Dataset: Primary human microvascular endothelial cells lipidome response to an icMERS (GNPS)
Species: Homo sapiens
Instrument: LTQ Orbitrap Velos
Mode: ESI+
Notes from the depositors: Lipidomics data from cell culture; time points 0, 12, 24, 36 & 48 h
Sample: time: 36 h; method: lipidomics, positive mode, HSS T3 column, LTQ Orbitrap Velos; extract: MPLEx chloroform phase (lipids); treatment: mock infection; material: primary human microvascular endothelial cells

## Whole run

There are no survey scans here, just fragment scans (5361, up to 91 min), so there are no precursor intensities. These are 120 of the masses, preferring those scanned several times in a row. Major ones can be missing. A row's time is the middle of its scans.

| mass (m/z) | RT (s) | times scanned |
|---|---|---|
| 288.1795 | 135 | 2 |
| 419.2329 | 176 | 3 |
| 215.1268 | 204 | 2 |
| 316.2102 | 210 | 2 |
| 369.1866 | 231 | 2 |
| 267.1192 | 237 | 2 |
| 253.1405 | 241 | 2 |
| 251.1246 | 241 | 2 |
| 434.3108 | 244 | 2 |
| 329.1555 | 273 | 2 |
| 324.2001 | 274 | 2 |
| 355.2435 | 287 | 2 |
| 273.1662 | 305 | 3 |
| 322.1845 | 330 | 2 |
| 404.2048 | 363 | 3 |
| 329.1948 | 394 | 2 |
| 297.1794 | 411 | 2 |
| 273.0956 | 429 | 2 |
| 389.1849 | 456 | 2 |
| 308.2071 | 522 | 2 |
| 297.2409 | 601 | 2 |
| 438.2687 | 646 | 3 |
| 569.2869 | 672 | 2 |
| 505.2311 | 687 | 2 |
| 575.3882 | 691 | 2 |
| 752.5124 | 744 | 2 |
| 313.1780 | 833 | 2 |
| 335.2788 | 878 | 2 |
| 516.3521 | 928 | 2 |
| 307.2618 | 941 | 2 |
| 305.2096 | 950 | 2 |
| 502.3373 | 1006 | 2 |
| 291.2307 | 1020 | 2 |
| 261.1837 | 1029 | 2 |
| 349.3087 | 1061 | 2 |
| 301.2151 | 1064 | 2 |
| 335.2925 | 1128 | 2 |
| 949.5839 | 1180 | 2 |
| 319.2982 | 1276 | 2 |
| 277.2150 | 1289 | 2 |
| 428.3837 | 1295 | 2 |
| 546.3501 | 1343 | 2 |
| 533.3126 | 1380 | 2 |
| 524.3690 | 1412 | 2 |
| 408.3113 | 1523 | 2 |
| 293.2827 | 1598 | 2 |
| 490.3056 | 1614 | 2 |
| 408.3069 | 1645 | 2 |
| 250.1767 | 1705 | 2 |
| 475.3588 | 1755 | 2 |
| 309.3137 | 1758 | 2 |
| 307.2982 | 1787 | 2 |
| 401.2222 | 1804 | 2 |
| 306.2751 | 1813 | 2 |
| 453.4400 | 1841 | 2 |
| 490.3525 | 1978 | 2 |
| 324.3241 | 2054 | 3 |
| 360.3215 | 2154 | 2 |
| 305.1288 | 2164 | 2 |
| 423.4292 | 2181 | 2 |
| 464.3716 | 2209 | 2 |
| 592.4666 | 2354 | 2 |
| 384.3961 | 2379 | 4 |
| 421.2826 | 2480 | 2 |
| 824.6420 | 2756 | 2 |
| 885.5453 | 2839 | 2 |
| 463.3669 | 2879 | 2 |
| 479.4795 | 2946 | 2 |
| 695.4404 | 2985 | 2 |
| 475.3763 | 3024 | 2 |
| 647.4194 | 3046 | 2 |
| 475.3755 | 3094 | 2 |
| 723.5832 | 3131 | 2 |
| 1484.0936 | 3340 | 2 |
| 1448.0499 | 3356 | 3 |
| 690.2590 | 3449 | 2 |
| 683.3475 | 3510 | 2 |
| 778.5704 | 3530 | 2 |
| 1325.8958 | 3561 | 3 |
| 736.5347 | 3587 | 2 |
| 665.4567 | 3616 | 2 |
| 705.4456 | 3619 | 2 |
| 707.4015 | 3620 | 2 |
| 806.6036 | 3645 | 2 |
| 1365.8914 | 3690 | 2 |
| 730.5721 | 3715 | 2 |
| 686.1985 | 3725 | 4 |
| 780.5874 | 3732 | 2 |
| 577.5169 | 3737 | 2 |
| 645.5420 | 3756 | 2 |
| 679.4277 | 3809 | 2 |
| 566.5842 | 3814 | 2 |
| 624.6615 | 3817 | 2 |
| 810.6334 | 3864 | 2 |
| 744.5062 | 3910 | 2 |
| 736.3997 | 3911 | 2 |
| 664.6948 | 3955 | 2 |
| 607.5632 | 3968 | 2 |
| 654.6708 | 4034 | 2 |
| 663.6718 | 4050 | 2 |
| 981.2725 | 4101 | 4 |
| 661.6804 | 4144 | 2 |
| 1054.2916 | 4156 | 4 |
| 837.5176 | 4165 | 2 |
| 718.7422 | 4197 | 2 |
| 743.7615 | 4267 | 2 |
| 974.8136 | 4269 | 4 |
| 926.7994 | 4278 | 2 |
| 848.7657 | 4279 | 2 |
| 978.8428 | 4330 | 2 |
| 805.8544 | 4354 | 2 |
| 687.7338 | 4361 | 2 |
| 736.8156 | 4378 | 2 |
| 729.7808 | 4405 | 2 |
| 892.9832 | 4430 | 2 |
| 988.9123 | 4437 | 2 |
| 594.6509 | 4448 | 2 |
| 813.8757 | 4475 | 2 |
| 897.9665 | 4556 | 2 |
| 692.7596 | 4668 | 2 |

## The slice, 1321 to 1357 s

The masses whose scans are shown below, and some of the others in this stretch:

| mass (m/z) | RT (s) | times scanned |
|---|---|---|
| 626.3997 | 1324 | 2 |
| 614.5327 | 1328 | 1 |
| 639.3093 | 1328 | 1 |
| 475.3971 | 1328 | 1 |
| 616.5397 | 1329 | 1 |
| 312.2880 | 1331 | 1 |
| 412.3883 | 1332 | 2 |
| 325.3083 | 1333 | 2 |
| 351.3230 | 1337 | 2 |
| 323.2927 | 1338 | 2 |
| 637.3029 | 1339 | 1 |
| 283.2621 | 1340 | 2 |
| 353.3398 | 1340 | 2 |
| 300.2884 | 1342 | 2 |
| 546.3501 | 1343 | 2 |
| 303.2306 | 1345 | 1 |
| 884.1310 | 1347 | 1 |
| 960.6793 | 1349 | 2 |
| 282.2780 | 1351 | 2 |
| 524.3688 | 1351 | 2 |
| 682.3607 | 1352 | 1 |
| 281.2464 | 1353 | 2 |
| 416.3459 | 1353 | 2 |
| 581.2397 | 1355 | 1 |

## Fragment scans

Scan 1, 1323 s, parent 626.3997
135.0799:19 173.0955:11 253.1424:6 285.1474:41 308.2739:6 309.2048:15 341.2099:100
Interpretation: Likely formula C37H52O7 ([M+NH4]+, ion C37H56NO7+). Confidence 0.94.
Peak formulas, by exact mass:
- m/z 341.2099 C22H29O3+
- m/z 309.2048 C18H29O4+
- m/z 285.1474 C18H21O3+
- m/z 253.1424 C14H21O4+
- m/z 173.0955 C12H13O+
- m/z 135.0799 C9H11O+

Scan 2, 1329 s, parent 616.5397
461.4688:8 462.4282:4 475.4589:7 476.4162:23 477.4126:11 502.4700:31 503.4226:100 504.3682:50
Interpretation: Reads as inorganic or metal-containing ion. This scan alone may not settle the call. Confidence 0.78.

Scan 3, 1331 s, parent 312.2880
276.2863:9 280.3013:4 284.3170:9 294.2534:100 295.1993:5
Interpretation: The ion is C19H38NO2+. Confidence 0.91.

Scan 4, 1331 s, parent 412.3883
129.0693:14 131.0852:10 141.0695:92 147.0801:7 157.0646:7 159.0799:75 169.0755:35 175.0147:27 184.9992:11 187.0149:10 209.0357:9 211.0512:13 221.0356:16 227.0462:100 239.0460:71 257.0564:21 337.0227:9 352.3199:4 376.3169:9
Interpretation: By mass alone: 141.0695 C11H9+, 131.0852 C10H11+, 129.0693 C10H9+.

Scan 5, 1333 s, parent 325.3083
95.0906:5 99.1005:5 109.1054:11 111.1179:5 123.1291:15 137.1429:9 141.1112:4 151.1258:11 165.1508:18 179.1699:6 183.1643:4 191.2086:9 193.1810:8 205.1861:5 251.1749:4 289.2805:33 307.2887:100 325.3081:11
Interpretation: The ion is C21H41O2+. This scan alone may not settle the call. Some main peaks are unassigned, so the spectrum may be mixed.

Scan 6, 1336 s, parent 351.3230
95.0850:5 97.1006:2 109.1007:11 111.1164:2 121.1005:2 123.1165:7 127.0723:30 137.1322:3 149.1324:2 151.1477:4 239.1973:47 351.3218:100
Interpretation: By mass alone: 151.1477 C11H19+, 137.1322 C10H17+, 123.1165 C9H15+, 111.1164 C8H15+, 109.1007 C8H13+, 97.1006 C7H13+, 95.0850 C7H11+.

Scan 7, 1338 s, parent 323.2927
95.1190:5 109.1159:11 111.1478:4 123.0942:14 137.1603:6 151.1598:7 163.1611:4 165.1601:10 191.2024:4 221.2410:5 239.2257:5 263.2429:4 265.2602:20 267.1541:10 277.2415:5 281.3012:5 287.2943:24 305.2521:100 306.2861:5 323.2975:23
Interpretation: The ion is C21H39O2+. This scan alone may not settle the call. Some main peaks are unassigned, so the spectrum may be mixed.

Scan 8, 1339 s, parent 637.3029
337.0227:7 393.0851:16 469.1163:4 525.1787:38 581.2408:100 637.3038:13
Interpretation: Precursor loses C4H8 to 581.2408. Ranked ion formulas (unconfirmed): C29H49O15+, score 0.86. If right, neutral C29H48O15, [M+H]+. Under C29H49O15+: assigned ions: 581.2408 C25H41O15+, 525.1787 C21H33O15+, 469.1163 C17H25O15+, 393.0851 C11H21O15+.

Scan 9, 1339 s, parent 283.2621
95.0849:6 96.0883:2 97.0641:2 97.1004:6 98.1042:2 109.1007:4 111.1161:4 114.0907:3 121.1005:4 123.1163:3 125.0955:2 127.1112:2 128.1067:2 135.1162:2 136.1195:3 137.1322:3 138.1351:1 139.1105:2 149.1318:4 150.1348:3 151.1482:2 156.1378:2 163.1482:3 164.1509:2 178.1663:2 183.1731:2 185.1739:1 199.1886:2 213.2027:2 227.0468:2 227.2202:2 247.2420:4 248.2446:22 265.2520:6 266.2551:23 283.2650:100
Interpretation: Precursor loses H2O to 265.2520, 2 H2O to 247.2420. By mass alone: 151.1482 C11H19+, 137.1322 C10H17+, 127.1112 C8H15O+, 123.1163 C9H15+, 111.1161 C8H15+, 109.1007 C8H13+, 97.1004 C7H13+, 95.0849 C7H11+.

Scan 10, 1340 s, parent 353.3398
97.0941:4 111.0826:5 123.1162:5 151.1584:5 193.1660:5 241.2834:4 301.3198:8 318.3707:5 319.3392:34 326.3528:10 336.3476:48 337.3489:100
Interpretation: Tentative composition C23H45O2+. This scan alone may not settle the call.

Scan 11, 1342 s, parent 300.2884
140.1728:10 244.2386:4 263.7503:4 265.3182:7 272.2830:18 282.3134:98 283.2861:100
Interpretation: Likely formula C18H37NO2 ([M+H]+, ion C18H38NO2+).

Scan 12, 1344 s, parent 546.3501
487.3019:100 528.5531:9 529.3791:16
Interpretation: Tentatively the lipid LPC 18:0 (C26H54NO7P, [M+Na]+). This scan alone may not settle the call. Confidence 0.65.

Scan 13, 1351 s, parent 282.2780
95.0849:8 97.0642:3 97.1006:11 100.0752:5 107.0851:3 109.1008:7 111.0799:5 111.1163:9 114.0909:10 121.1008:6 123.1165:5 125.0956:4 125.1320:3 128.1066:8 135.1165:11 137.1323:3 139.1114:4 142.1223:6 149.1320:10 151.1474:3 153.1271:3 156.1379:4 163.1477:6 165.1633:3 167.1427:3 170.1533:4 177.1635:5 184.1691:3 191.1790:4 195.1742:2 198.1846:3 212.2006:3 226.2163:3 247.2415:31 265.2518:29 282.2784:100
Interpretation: Tentatively the lipid FA 18:1 amide (C18H35NO, [M+H]+). Confidence 0.53.
Peak formulas, by exact mass:
- m/z 282.2784 C18H36NO+ (precursor)
- m/z 265.2518 C18H33O+
- m/z 247.2415 C18H31+
- m/z 226.2163 C14H28NO+
- m/z 212.2006 C13H26NO+
- m/z 198.1846 C12H24NO+
- m/z 195.1742 C13H23O+
- m/z 184.1691 C11H22NO+
- m/z 170.1533 C10H20NO+
- m/z 167.1427 C11H19O+
- m/z 165.1633 C12H21+
- m/z 156.1379 C9H18NO+
- m/z 153.1271 C10H17O+
- m/z 151.1474 C11H19+
- m/z 149.1320 C11H17+
- m/z 142.1223 C8H16NO+
- m/z 139.1114 C9H15O+
- m/z 137.1323 C10H17+
- m/z 135.1165 C10H15+
- m/z 128.1066 C7H14NO+
- m/z 125.1320 C9H17+
- m/z 125.0956 C8H13O+
- m/z 123.1165 C9H15+
- m/z 121.1008 C9H13+
- m/z 114.0909 C6H12NO+
- m/z 111.1163 C8H15+
- m/z 111.0799 C7H11O+
- m/z 109.1008 C8H13+
- m/z 107.0851 C8H11+
- m/z 100.0752 C5H10NO+
- m/z 97.1006 C7H13+
- m/z 97.0642 C6H9O+
- m/z 95.0849 C7H11+

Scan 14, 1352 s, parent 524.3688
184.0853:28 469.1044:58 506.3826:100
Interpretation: Tentative composition C26H55NO7P+. Some main peaks are unassigned, so the spectrum may be mixed.

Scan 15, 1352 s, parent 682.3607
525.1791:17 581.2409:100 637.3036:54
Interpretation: Precursor loses C2H7N to 637.3036. Ranked ion formulas (unconfirmed): C31H56NO15+, score 0.84. Under C31H56NO15+: assigned product ions: 637.3036 C29H49O15+, 581.2409 C25H41O15+, 525.1791 C21H33O15+.

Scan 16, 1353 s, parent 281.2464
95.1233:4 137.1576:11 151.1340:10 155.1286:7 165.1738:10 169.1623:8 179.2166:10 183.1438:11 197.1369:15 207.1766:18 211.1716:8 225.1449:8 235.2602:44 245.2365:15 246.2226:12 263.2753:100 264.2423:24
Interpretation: Tentative composition C18H33O2+. This scan alone may not settle the call. Some main peaks are unassigned, so the spectrum may be mixed.

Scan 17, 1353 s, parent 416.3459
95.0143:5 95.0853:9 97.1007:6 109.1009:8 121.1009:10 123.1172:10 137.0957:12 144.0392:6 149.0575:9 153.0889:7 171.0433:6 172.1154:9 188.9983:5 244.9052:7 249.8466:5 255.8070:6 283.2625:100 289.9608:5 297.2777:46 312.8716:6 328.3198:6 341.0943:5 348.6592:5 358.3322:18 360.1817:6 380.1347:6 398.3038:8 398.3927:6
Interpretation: By mass alone: 137.0957 C9H13O+, 121.1009 C9H13+, 109.1009 C8H13+, 97.1007 C7H13+, 95.0853 C7H11+. Ranked ion formulas (unconfirmed): C22H46N3O4+, score 0.19.

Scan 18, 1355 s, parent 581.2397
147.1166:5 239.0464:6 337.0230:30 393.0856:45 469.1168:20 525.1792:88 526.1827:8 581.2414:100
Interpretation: Precursor loses C4H8 to 525.1792. By mass alone: 147.1166 C11H15+. Ranked ion formulas (unconfirmed): C23H42NaO15+, score 0.25.

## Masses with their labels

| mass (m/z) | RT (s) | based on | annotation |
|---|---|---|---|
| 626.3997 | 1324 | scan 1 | probably C37H52O7 [M+NH4]+ |
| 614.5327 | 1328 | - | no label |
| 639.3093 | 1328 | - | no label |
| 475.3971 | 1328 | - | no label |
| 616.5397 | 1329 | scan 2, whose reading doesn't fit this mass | no label |
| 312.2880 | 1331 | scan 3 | C19H38NO2+ |
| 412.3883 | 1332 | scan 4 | no label |
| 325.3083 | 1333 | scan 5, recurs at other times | probably C21H41O2+ (the spectrum may be mixed) (perhaps background, or a peak's tail) |
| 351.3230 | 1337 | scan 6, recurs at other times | no label (perhaps background, or a peak's tail) |
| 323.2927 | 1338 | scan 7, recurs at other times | probably C21H39O2+ (the spectrum may be mixed) (perhaps background, or a peak's tail) |
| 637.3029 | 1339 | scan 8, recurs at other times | no label (perhaps background, or a peak's tail) |
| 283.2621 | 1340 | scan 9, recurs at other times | no label (perhaps background, or a peak's tail) |
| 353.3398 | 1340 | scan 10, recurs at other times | tentatively C23H45O2+ (perhaps background, or a peak's tail) |
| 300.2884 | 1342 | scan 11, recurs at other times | probably C18H37NO2 [M+H]+ (perhaps background, or a peak's tail) |
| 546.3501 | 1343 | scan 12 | tentatively LPC 18:0, C26H54NO7P [M+Na]+ |
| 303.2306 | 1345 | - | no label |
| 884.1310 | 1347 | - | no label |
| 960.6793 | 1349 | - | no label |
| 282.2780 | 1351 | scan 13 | tentatively FA 18:1 amide, C18H35NO [M+H]+, usually a lab contaminant |
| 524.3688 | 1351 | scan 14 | tentatively C26H55NO7P+ (the spectrum may be mixed) |
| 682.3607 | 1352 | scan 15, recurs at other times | no label (perhaps background, or a peak's tail) |
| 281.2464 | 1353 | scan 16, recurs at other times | tentatively C18H33O2+ (the spectrum may be mixed) (perhaps background, or a peak's tail) |
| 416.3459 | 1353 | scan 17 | no label |
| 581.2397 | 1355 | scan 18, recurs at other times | no label (perhaps background, or a peak's tail) |